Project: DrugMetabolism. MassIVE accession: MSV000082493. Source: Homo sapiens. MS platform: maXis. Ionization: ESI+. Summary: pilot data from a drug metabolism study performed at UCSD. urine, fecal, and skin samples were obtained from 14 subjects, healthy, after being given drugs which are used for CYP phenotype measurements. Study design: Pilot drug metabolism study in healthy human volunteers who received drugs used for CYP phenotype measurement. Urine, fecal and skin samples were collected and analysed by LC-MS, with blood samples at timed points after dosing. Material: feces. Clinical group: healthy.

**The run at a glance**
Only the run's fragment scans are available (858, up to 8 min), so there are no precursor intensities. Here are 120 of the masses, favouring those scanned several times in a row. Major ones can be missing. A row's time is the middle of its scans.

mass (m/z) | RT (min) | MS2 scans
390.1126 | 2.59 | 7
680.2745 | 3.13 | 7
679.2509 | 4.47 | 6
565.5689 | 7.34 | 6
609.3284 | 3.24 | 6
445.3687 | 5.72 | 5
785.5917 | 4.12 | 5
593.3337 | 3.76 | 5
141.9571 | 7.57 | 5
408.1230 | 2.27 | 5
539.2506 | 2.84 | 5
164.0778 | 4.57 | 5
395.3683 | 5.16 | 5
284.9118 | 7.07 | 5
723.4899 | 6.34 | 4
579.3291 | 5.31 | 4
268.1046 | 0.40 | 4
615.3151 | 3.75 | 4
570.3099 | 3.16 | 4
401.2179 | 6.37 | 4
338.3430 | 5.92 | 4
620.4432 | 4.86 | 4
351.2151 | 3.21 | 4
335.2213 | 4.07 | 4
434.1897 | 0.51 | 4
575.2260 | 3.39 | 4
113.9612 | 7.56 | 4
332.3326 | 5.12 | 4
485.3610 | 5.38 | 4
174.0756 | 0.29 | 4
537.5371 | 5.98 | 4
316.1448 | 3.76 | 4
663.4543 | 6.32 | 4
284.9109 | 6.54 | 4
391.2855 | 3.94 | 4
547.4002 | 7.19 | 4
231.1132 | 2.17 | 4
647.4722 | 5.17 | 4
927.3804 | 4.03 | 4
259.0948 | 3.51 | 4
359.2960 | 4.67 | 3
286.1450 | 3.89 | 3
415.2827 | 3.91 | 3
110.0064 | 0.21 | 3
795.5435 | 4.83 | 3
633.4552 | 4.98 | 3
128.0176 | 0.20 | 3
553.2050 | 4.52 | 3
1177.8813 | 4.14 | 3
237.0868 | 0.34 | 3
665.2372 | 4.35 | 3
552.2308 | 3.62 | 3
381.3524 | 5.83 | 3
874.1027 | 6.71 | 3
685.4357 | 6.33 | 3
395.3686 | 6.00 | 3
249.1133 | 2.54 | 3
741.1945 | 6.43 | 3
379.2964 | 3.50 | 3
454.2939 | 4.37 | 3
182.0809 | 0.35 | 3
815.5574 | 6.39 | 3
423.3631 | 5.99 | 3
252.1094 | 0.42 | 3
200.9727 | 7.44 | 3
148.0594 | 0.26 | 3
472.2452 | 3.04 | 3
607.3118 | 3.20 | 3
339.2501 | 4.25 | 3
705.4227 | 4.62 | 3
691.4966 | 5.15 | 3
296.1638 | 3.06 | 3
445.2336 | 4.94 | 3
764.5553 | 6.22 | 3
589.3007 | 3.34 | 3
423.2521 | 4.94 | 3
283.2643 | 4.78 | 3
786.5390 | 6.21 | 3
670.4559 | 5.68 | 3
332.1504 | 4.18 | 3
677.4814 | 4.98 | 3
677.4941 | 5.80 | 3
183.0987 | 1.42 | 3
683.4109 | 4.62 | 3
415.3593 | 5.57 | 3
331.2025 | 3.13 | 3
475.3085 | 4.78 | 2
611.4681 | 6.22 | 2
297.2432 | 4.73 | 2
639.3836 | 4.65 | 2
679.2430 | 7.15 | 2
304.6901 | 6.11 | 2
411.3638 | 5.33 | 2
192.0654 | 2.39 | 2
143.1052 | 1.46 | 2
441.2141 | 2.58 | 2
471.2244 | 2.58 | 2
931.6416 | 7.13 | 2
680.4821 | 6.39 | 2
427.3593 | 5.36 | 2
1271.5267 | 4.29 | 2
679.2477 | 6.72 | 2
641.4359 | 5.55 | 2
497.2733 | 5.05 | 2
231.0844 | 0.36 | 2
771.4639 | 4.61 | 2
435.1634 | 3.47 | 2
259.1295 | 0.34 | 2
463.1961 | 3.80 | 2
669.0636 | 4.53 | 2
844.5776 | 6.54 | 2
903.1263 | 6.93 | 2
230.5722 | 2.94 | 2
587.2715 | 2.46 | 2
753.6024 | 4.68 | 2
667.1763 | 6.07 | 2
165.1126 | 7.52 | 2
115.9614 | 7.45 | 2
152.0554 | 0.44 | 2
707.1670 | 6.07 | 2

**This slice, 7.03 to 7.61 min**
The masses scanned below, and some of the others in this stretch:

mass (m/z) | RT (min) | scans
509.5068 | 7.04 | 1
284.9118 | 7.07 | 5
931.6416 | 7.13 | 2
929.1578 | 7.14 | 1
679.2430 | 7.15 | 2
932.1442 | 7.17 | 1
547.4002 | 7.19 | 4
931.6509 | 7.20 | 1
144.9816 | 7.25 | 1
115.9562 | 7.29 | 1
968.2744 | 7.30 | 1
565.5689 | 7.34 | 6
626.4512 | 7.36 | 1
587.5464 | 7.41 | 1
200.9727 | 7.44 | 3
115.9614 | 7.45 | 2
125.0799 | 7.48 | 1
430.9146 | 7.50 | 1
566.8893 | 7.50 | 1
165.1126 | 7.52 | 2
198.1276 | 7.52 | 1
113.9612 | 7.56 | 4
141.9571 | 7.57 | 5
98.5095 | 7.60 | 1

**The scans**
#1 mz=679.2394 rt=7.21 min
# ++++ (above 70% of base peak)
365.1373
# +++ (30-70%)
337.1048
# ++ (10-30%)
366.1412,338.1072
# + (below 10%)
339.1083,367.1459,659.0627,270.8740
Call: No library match. Ranked ion formulas (unconfirmed): C36H39O13+ 0.29; C29H43O18+ 0.12.

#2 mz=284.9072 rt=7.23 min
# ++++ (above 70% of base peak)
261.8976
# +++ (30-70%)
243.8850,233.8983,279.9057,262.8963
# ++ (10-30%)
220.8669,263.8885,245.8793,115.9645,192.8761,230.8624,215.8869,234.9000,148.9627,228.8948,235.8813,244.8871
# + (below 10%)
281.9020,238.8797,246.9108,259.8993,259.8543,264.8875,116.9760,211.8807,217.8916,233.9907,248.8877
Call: Reads as inorganic or metal-containing ion. (p = 0.80)

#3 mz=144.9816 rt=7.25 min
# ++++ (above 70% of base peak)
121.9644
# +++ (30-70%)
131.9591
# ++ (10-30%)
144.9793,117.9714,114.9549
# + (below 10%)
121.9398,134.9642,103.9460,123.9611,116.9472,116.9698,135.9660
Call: Reads as inorganic or metal-containing ion. (p = 0.80)

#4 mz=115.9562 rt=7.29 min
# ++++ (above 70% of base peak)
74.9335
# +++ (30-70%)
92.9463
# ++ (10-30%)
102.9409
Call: Reads as inorganic or metal-containing ion. (p = 0.80)

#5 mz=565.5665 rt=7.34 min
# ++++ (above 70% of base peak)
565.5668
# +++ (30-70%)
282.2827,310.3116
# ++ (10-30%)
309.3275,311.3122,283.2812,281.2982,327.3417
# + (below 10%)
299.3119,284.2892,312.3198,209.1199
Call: Ion formula C36H73N2O2+; adduct and structure open. A better scan would help confirm this.

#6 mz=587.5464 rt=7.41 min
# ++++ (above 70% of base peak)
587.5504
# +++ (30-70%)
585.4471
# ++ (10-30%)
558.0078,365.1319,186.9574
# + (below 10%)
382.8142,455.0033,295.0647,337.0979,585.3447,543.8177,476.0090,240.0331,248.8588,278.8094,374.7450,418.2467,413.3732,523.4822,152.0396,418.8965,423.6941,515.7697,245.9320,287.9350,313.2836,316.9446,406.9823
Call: Ion formula C36H72N2NaO2+; adduct and structure open. Another ion of the same compound would help confirm this.

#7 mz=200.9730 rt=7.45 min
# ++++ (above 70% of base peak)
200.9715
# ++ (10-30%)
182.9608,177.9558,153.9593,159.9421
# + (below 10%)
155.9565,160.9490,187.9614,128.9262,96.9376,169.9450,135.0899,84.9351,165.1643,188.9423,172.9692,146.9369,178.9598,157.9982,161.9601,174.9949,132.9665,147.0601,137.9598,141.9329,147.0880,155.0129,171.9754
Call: Reads as inorganic or metal-containing ion. A better scan would help confirm this. (p = 0.78)

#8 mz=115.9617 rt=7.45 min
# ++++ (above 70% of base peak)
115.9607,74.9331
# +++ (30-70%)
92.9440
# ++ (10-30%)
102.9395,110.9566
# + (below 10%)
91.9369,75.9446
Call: Reads as inorganic or metal-containing ion. (p = 0.80)

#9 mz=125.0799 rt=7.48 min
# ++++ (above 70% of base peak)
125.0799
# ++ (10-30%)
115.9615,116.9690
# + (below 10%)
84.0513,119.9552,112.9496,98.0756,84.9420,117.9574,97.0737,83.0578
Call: Reads as inorganic or metal-containing ion. (p = 0.80)

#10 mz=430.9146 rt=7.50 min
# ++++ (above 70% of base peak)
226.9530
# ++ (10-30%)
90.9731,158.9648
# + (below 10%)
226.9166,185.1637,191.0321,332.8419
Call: Reads as salt cluster ion. (p = 0.80)

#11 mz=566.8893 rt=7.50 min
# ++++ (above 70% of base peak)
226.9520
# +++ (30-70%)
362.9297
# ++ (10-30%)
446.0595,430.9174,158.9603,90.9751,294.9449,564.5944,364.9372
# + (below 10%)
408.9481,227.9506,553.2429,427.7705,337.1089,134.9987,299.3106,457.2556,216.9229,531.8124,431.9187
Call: Reads as salt cluster ion. (p = 0.80)

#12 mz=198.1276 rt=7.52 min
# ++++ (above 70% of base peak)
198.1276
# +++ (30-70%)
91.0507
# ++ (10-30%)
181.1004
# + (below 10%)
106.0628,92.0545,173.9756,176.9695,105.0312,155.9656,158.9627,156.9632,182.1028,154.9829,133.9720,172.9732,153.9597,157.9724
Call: Ion formula C14H16N+; adduct and structure open.

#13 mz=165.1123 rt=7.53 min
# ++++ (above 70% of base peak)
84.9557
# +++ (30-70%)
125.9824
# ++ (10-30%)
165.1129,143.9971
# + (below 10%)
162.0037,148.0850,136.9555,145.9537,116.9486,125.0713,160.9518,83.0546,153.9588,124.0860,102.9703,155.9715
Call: Best ion formula, uncertain: C8H13N4+. A better scan would help confirm this. Some main peaks are unassigned, so the spectrum may be mixed.

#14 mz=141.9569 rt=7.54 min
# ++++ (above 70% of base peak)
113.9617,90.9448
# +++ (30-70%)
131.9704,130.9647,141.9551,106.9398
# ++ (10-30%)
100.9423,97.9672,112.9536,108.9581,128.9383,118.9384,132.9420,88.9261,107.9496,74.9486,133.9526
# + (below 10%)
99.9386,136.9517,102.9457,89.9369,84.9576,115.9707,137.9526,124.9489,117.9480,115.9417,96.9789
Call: Reads as inorganic or metal-containing ion. (p = 0.80)

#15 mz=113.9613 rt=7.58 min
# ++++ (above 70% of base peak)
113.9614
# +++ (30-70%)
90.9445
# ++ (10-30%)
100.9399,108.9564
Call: Reads as inorganic or metal-containing ion. (p = 0.80)

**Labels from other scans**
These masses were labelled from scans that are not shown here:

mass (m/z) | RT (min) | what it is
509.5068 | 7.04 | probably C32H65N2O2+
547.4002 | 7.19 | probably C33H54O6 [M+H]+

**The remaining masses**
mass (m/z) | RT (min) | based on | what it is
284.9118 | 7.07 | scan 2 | probably an inorganic or metal-containing ion
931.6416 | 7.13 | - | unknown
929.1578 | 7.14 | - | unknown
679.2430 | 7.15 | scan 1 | unknown
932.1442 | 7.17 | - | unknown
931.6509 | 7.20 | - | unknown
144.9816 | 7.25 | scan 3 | probably an inorganic or metal-containing ion
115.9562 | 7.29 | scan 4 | probably an inorganic or metal-containing ion
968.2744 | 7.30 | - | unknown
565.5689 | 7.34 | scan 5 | probably C36H73N2O2+
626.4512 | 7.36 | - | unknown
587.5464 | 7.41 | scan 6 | probably C36H72N2NaO2+
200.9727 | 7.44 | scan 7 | probably an inorganic or metal-containing ion
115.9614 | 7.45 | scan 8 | probably an inorganic or metal-containing ion
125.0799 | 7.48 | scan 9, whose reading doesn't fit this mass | unknown
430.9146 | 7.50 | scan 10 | probably a salt cluster ion
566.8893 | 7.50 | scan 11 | probably a salt cluster ion
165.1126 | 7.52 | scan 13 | tentatively C8H13N4+ (the spectrum may be mixed)
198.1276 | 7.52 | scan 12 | probably C14H16N+
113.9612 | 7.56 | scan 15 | probably an inorganic or metal-containing ion
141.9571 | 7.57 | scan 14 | probably an inorganic or metal-containing ion
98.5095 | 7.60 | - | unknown